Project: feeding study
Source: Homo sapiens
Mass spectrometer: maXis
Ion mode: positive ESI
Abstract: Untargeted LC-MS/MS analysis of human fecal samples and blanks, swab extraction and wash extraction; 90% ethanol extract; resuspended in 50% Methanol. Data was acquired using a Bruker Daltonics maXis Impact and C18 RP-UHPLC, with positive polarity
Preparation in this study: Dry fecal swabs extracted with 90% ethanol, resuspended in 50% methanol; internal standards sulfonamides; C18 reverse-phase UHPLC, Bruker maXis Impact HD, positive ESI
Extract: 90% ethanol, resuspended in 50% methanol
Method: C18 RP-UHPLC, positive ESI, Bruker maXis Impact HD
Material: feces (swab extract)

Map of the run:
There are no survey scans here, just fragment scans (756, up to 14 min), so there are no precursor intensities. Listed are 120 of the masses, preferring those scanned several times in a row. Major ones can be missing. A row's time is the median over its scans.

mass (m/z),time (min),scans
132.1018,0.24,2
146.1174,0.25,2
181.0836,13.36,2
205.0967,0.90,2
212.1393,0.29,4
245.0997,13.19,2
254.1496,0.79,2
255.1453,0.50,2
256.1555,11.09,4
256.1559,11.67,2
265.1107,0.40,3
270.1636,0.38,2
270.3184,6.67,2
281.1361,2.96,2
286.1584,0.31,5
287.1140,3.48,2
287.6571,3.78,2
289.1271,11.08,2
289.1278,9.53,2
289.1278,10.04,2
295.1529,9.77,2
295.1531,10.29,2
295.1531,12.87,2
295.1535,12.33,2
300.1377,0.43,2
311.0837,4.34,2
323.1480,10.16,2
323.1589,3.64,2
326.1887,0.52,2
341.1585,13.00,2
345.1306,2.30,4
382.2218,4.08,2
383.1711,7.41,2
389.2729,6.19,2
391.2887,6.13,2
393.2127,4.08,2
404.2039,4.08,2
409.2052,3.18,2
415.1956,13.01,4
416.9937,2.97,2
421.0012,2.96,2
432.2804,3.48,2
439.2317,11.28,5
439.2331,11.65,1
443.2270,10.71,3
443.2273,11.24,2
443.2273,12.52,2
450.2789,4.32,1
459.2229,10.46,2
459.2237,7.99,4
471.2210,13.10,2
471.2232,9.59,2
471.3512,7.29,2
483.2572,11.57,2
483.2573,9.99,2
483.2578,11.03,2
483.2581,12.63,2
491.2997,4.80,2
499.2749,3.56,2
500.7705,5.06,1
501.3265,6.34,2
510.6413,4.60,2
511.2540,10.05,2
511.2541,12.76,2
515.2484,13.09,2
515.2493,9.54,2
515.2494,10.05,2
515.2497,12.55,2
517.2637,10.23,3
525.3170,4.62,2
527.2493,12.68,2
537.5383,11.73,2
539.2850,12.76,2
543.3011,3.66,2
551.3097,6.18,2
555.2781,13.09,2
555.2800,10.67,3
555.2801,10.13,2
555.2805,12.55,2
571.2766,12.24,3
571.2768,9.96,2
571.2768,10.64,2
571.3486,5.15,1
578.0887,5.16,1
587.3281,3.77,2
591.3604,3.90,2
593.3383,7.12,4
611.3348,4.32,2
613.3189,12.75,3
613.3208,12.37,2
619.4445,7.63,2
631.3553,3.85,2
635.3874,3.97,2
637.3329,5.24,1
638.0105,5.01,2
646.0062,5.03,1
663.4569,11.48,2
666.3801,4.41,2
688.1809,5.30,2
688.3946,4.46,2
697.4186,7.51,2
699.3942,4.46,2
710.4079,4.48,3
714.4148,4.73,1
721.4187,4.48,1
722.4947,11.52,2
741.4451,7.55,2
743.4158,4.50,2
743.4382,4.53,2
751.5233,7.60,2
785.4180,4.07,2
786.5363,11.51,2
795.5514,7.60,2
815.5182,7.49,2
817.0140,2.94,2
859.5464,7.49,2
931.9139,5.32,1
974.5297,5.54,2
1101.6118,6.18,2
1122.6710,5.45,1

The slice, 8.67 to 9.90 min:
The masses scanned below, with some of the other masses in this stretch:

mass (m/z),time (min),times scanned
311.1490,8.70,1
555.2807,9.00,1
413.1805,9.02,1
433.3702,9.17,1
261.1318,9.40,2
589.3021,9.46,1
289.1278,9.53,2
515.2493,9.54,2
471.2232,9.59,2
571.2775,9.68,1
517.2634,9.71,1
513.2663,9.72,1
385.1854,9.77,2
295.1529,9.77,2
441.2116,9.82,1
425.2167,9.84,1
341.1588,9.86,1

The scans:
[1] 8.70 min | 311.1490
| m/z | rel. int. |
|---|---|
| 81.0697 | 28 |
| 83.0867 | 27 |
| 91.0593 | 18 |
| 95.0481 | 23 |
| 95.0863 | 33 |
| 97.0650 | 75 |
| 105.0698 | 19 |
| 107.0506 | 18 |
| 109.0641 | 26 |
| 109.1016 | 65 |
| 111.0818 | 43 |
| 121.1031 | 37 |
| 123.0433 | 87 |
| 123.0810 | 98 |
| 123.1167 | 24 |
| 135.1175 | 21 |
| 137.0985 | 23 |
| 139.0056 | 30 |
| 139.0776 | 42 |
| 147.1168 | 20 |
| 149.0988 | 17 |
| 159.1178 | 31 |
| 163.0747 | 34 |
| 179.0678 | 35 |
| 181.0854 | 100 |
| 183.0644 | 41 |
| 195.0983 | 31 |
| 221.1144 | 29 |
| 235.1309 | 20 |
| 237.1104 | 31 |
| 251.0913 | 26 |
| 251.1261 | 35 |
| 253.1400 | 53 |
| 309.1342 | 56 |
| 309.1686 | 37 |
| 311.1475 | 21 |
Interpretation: Ion formula probably C14H24NaO6+. This spectrum alone may not be enough to confirm it.
Peak assignments: 81.0697: C6H9+ | 83.0867: C6H11+ | 95.0863: C7H11+ | 97.0650: C6H9O+ | 105.0698: C8H9+ | 107.0506: C7H7O+ | 109.0641: C7H9O+ | 109.1016: C8H13+ | 111.0818: C7H11O+ | 123.0810: C8H11O+ | 123.1167: C9H15+ | 135.1175: C10H15+ | 147.1168: C11H15+ | 159.1178: C12H15+ | 163.0747: C10H11O2+ | 179.0678: C8H12NaO3+ | 195.0983: C9H16NaO3+ | 221.1144: C11H18NaO3+ | 251.0913: C11H16NaO5+ | 251.1261: C12H20NaO4+ | 253.1400: C12H22NaO4+ | 311.1475: C14H24NaO6+ (precursor)

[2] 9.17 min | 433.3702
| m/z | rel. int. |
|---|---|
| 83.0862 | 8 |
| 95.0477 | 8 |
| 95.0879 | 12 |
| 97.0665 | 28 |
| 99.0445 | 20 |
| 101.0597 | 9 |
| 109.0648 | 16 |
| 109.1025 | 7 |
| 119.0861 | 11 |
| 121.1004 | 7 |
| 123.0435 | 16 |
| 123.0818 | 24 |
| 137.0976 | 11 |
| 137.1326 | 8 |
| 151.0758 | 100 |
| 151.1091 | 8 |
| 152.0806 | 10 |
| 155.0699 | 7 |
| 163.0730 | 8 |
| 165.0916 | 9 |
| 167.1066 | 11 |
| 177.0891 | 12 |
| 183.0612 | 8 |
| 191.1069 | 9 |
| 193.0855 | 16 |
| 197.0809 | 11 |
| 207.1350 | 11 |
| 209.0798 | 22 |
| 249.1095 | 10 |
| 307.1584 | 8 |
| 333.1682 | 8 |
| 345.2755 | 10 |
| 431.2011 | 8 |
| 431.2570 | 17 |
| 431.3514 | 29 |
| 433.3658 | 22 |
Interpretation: C28H49O3+; most likely C28H48O3 as [M+H]+. No structure assigned. Likely class: Prenol lipids. A better scan would help confirm this.
Possible structures for C28H48O3 [M+H]+ (probability): 13'-Hydroxy-gamma-tocopherol, Cc1c(O)cc2c(c1C)OC(C)(CCCC(C)CCCC(C)CCCC(C)CO)CC2, p=0.26 | Cc1cc(O)c(C)c2c1OC(C)(CCCC(C)CCCC(C)CCCC(C)CO)CC2 (in silico), p=0.03 | not listed, p=0.71
Peak assignments: 83.0862: C6H11+ | 95.0477: C6H7O+ | 99.0445: C5H7O2+ | 101.0597: C5H9O2+ | 109.0648: C7H9O+ | 109.1025: C8H13+ | 119.0861: C9H11+ | 121.1004: C9H13+ | 123.0435: C7H7O2+ | 123.0818: C8H11O+ | 137.0976: C9H13O+ | 137.1326: C10H17+ | 151.0758: C9H11O2+ | 155.0699: C8H11O3+ | 165.0916: C10H13O2+ | 167.1066: C10H15O2+ | 177.0891: C11H13O2+ | 191.1069: C12H15O2+ | 193.0855: C11H13O3+ | 345.2755: C23H37O2+ | 433.3658: C28H49O3+ (precursor)

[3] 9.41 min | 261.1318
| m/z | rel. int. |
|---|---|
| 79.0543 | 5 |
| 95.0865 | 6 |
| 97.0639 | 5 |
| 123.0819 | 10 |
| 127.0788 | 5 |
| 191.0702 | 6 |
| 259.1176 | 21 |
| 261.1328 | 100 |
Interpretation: Tentative formulas, best first: C12H21O6+ 0.54; C16H21OS+ 0.16. Top candidate: [M+H]+ of C12H20O6. Assuming C12H21O6+: peaks explained: 191.0702 C11H11O3+, 123.0819 C8H11O+, 97.0639 C6H9O+, 95.0865 C7H11+, 79.0543 C6H7+. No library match.

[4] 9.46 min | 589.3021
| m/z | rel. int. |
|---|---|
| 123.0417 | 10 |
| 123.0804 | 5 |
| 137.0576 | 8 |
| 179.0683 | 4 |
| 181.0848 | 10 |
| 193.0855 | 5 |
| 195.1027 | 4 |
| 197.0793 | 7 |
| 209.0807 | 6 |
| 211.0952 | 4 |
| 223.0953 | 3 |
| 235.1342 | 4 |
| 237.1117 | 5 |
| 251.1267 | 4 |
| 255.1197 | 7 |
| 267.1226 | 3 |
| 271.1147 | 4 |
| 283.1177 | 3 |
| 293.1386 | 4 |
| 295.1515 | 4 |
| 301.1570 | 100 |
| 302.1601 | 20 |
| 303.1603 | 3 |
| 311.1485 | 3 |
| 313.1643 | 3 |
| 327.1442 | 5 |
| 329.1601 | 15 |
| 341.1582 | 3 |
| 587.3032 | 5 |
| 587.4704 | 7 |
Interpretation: C33H41N4O6+; most likely C33H40N4O6 as [M+H]+. No structure assigned. A better scan would help confirm this.
Possible structures for C33H40N4O6 [M+H]+ (probability): CCC1=C(C)C(=Cc2[nH]c(Cc3[nH]c(C=C4NC(=O)C(CC)=C4C)c(C)c3CCC(=O)O)c(CCC(=O)O)c2C)NC1=O, p=0.18 | CCC1=C(C)C(=Cc2[nH]c(Cc3[nH]c(C=C4NC(=O)C(C)=C4CC)c(C)c3CCC(=O)O)c(CCC(=O)O)c2C)NC1=O, p=0.14 | CCC1=C(C)C(=O)N=C1Cc1[nH]c(Cc2[nH]c(CC3=NC(=O)C(C)=C3CC)c(C)c2CCC(=O)O)c(CCC(=O)O)c1C, p=0.05 | CCC1=C(C)C(=O)NC1=Cc1[nH]c(Cc2[nH]c(CC3=NC(=O)C(C)=C3CC)c(CCC(=O)O)c2C)c(C)c1CCC(=O)O, p=0.03 | not listed, p=0.60
Peak assignments: 123.0417: C2H7N2O4+ | 123.0804: C8H11O+ | 181.0848: C10H13O3+ | 193.0855: C11H13O3+ | 295.1515: C16H23O5+ | 327.1442: C17H19N4O3+ | 329.1601: C17H21N4O3+

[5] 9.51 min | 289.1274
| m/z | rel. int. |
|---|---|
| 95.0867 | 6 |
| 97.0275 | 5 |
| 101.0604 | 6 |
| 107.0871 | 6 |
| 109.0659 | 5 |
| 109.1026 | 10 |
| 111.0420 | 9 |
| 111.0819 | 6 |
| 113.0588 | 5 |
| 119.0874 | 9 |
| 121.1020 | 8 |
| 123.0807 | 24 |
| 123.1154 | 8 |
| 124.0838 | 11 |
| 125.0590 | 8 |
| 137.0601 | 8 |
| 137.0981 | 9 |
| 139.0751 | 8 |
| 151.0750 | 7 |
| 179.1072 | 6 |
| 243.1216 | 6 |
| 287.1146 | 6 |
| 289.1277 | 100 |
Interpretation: Losses from the precursor: CH2O2 to 243.1216, C6H12O6 to 109.0659. Fragments with one fitting formula: 121.1020 C9H13+, 111.0819 C7H11O+, 109.1026 C8H13+, 107.0871 C8H11+, 95.0867 C7H11+. Formula: undetermined. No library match.

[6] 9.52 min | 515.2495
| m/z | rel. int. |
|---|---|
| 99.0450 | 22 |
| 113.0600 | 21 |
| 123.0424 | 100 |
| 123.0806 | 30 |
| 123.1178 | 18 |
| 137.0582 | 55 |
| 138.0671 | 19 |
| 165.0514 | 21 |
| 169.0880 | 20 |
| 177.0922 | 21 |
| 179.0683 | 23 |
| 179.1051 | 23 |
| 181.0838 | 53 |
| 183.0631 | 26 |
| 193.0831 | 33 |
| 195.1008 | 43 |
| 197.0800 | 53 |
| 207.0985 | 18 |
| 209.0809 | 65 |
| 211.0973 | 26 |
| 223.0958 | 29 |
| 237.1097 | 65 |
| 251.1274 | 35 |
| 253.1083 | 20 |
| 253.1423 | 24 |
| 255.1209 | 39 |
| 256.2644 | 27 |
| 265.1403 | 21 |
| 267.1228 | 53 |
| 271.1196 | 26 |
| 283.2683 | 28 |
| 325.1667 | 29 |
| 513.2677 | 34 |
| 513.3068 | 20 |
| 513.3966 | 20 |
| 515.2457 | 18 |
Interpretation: Fragments with one fitting formula: 123.1178 C9H15+. Formula: undetermined. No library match.

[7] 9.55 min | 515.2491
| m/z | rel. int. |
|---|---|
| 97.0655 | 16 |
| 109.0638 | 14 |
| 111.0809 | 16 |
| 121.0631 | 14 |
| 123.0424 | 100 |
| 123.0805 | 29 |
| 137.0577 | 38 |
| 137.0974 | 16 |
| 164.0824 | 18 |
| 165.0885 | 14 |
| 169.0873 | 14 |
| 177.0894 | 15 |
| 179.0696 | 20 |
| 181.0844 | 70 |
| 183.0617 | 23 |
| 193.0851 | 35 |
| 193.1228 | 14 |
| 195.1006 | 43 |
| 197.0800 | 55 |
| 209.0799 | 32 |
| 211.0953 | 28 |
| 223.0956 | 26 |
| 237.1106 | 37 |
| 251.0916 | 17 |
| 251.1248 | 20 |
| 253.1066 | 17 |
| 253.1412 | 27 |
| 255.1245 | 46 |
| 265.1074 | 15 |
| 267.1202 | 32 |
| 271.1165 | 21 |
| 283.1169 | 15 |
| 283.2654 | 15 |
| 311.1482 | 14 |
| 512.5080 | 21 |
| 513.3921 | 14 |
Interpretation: Fragments with one fitting formula: 137.0974 C9H13O+. Formula: undetermined. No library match.

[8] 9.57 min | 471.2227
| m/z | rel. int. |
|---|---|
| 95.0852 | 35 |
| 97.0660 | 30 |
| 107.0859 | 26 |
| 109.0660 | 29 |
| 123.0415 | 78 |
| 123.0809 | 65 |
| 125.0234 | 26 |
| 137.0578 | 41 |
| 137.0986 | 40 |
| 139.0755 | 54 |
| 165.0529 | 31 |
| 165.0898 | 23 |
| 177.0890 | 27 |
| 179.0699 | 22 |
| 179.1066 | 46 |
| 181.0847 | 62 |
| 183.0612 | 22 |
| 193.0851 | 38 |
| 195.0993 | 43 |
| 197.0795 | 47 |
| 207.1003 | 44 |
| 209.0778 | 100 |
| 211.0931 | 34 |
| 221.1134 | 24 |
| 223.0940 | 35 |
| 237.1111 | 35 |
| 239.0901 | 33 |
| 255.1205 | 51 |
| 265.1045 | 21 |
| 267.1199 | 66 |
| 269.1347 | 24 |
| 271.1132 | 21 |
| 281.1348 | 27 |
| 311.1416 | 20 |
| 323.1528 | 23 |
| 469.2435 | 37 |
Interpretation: Fragments with one fitting formula: 107.0859 C8H11+. Formula: undetermined. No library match.

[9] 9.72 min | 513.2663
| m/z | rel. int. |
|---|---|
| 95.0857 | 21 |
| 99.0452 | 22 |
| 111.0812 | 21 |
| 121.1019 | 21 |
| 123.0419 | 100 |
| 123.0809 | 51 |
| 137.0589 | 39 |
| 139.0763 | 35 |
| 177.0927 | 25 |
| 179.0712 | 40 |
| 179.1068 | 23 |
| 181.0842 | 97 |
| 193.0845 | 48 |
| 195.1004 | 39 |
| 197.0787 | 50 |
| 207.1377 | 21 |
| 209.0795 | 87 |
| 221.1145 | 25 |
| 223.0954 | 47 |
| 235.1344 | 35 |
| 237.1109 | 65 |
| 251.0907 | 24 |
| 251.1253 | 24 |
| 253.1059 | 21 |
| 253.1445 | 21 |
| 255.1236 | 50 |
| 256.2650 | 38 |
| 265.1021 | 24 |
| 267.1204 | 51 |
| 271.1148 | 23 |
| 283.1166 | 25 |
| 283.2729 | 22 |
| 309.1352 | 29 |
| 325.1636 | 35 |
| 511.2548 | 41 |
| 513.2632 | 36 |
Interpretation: Fragments with one fitting formula: 121.1019 C9H13+, 95.0857 C7H11+. Formula: undetermined. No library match.

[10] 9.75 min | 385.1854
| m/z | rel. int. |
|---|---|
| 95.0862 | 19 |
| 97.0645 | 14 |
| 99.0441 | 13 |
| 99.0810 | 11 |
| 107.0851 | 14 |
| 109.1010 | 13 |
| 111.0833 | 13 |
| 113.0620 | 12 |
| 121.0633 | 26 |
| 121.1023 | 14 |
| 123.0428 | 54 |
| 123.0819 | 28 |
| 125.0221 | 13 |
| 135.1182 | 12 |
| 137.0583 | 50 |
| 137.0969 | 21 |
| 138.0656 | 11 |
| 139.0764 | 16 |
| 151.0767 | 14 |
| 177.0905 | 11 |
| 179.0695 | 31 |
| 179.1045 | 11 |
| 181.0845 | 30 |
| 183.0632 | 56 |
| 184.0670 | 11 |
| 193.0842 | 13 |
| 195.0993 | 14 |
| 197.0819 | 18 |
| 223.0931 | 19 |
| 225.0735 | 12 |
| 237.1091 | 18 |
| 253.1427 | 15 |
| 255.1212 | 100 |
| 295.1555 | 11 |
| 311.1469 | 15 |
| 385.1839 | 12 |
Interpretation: Losses from the precursor: C5H8O4 to 253.1427. Fragments with one fitting formula: 135.1182 C10H15+, 123.0819 C8H11O+, 121.1023 C9H13+, 95.0862 C7H11+. Formula: undetermined. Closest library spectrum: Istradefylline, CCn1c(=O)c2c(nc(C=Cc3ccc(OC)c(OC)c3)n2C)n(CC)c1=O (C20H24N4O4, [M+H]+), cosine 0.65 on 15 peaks; too weak to name it.

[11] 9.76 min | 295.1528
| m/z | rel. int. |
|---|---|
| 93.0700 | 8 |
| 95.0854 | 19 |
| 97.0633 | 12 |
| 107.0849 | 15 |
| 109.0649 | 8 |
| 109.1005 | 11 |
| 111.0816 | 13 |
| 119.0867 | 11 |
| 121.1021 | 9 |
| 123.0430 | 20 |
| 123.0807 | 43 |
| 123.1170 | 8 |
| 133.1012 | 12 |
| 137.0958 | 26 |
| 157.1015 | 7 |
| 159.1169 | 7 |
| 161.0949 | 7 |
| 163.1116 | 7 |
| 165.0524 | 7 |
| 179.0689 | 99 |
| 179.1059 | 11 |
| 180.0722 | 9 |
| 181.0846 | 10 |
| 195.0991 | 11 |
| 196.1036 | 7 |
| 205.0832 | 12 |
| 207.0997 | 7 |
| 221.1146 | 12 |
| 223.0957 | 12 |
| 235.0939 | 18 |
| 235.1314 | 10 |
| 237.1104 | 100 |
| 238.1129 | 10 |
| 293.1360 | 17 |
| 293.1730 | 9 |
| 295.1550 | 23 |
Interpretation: Ion formula probably C16H23O5+. This spectrum alone may not be enough to confirm it.
Peak assignments: 93.0700: C7H9+ | 95.0854: C7H11+ | 97.0633: C6H9O+ | 107.0849: C8H11+ | 109.0649: C7H9O+ | 109.1005: C8H13+ | 111.0816: C7H11O+ | 119.0867: C9H11+ | 121.1021: C9H13+ | 123.0430: C7H7O2+ | 123.0807: C8H11O+ | 123.1170: C9H15+ | 137.0958: C9H13O+ | 157.1015: C12H13+ | 159.1169: C12H15+ | 161.0949: C11H13O+ | 163.1116: C11H15O+ | 179.0689: C10H11O3+ | 179.1059: C11H15O2+ | 181.0846: C10H13O3+ | 207.0997: C12H15O3+ | 223.0957: C12H15O4+ | 235.1314: C14H19O3+ | 237.1104: C13H17O4+ | 295.1550: C16H23O5+ (precursor)

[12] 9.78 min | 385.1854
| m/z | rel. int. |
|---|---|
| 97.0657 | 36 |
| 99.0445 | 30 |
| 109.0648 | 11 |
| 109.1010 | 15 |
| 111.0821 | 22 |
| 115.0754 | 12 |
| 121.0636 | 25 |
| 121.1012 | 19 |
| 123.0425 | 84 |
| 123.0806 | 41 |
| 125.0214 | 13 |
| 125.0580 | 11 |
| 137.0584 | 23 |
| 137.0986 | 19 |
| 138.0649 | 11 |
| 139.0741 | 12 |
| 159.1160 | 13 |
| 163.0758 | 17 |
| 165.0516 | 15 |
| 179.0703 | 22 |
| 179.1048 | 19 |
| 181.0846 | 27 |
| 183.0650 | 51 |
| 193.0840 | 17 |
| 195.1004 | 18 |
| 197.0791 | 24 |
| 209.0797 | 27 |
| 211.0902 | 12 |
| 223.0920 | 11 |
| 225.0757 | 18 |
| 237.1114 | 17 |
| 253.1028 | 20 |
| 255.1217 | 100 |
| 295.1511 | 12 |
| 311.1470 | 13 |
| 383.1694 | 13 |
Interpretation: Tentative formulas, best first: C19H29O8+ 0.66. Top candidate: [M+H]+ of C19H28O8. Assuming C19H29O8+: assigned ions: 311.1470 C16H23O6+, 295.1511 C16H23O5+, 255.1217 C13H19O5+, 237.1114 C13H17O4+, 225.0757 C11H13O5+, 209.0797 C11H13O4+, 197.0791 C10H13O4+, 195.1004 C11H15O3+, 193.0840 C11H13O3+, 183.0650 C9H11O4+, 181.0846 C10H13O3+, 179.1048 C11H15O2+, 179.0703 C10H11O3+, 163.0758 C10H11O2+, 159.1160 C12H15+, 139.0741 C8H11O2+, 137.0584 C8H9O2+, 125.0580 C7H9O2+, 123.0806 C8H11O+, 123.0425 C7H7O2+, 121.1012 C9H13+, 121.0636 C8H9O+, 115.0754 C6H11O2+, 109.1010 C8H13+, 109.0648 C7H9O+, 99.0445 C5H7O2+, 97.0657 C6H9O+. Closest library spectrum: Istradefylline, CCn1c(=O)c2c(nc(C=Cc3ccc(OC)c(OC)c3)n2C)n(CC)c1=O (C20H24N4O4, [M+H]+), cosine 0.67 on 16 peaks; too weak to name it.

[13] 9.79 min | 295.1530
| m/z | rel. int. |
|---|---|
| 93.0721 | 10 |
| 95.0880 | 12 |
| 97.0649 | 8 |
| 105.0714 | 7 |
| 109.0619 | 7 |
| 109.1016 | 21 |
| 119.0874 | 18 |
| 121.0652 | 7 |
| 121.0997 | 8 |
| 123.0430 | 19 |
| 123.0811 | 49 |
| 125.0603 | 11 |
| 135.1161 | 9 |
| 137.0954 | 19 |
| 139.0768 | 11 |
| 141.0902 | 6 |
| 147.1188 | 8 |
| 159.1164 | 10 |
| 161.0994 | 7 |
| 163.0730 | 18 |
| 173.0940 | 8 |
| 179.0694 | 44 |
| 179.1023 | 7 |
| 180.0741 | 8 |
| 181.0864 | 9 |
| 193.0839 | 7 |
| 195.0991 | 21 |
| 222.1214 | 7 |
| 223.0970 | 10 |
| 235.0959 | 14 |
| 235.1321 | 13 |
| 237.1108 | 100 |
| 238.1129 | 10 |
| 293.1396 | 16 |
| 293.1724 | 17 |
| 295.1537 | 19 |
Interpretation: Ion formula probably C14H24NaO5+. A better scan would help confirm this.
Peak assignments: 97.0649: C6H9O+ | 105.0714: C8H9+ | 109.0619: C5H10NaO+ | 109.1016: C8H13+ | 121.0652: C8H9O+ | 123.0811: C8H11O+ | 125.0603: C7H9O2+ | 137.0954: C9H13O+ | 139.0768: C8H11O2+ | 159.1164: C12H15+ | 163.0730: C8H12NaO2+ | 173.0940: C10H14NaO+ | 179.0694: C8H12NaO3+ | 179.1023: C9H16NaO2+ | 181.0864: C10H13O3+ | 195.0991: C9H16NaO3+ | 235.0959: C11H16NaO4+ | 295.1537: C14H24NaO5+ (precursor)

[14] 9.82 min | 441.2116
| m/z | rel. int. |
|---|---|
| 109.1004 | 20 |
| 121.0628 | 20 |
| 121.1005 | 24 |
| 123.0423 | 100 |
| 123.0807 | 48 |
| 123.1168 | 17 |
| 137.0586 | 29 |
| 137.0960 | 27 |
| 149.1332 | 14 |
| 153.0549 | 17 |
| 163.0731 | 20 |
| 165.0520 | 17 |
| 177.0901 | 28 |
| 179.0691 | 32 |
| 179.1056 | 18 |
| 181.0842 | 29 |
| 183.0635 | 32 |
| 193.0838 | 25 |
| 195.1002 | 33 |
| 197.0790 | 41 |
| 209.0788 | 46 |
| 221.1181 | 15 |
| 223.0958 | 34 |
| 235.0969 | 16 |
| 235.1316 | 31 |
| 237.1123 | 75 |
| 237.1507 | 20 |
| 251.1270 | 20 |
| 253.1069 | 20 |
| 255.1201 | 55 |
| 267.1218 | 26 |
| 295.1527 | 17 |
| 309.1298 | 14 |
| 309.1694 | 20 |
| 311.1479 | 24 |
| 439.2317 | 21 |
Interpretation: Losses from the precursor: C5H8O4 to 309.1694, C6H10O4 to 295.1527. Fragments with one fitting formula: 149.1332 C11H17+. Formula: undetermined. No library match.

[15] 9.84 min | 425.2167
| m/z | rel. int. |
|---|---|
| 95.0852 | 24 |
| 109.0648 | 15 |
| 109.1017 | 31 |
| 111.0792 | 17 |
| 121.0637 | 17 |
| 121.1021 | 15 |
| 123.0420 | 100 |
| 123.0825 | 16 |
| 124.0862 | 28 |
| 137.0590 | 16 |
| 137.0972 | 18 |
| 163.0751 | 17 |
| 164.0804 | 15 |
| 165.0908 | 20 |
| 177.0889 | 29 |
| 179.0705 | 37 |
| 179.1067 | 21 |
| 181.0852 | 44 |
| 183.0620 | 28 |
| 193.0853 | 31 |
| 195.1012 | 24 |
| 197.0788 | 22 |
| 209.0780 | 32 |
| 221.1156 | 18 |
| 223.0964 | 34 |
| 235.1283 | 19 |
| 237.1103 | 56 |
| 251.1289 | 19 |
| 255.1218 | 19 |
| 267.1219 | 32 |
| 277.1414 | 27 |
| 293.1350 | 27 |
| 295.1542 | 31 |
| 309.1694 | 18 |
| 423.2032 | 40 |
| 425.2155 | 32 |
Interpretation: C20H34NaO8+; most likely C20H34O8 as [M+Na]+. No structure assigned. A better scan would help confirm this.
Peak assignments: 95.0852: C7H11+ | 109.0648: C7H9O+ | 109.1017: C8H13+ | 121.1021: C9H13+ | 123.0420: C5H8NaO2+ | 137.0972: C9H13O+ | 163.0751: C10H11O2+ | 165.0908: C10H13O2+ | 177.0889: C9H14NaO2+ | 179.0705: C10H11O3+ | 179.1067: C11H15O2+ | 183.0620: C7H12NaO4+ | 195.1012: C11H15O3+ | 209.0780: C9H14NaO4+ | 235.1283: C12H20NaO3+ | 251.1289: C14H19O4+ | 277.1414: C14H22NaO4+ | 293.1350: C14H22NaO5+ | 425.2155: C20H34NaO8+ (precursor)

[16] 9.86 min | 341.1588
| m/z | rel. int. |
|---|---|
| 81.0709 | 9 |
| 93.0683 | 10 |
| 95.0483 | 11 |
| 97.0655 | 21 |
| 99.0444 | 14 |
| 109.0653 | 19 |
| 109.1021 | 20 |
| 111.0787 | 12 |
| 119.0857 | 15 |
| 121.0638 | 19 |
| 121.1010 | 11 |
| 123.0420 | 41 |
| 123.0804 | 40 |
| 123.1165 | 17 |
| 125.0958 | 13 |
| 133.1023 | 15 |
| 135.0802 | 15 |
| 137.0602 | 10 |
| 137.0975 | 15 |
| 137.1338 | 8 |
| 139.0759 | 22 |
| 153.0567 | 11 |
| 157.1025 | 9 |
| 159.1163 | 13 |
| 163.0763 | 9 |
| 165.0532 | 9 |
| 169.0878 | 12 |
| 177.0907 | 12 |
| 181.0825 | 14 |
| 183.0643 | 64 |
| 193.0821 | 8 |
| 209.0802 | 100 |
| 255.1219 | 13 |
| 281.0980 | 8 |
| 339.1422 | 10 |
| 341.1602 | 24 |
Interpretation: C15H26NaO7+; most likely C15H26O7 as [M+Na]+. No structure assigned. A better scan would help confirm this.
Peak assignments: 81.0709: C6H9+ | 97.0655: C6H9O+ | 99.0444: C5H7O2+ | 109.0653: C7H9O+ | 109.1021: C8H13+ | 111.0787: C5H12NaO+ | 119.0857: C9H11+ | 121.1010: C9H13+ | 123.0420: C5H8NaO2+ | 123.0804: C8H11O+ | 123.1165: C9H15+ | 125.0958: C8H13O+ | 135.0802: C9H11O+ | 137.0602: C8H9O2+ | 137.0975: C9H13O+ | 137.1338: C10H17+ | 139.0759: C8H11O2+ | 157.1025: C12H13+ | 159.1163: C12H15+ | 163.0763: C10H11O2+ | 177.0907: C11H13O2+ | 181.0825: C8H14NaO3+ | 193.0821: C9H14NaO3+ | 209.0802: C9H14NaO4+ | 281.0980: C12H18NaO6+ | 341.1602: C15H26NaO7+ (precursor)

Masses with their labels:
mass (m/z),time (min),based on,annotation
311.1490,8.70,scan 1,tentatively C14H24NaO6+
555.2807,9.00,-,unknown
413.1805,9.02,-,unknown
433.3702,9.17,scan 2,probably C28H48O3 [M+H]+
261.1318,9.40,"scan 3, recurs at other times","unknown (perhaps background, or a peak's tail)"
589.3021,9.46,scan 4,probably C33H40N4O6 [M+H]+
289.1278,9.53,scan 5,unknown
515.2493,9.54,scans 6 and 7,unknown
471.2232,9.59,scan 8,unknown
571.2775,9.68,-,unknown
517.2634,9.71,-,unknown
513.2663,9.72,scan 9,unknown
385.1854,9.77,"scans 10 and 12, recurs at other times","unknown (perhaps background, or a peak's tail)"
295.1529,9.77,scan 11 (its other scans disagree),tentatively C16H23O5+
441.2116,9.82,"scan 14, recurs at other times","unknown (perhaps background, or a peak's tail)"
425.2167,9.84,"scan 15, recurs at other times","probably C20H34O8 [M+Na]+ (perhaps background, or a peak's tail)"
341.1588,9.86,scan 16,probably C15H26O7 [M+Na]+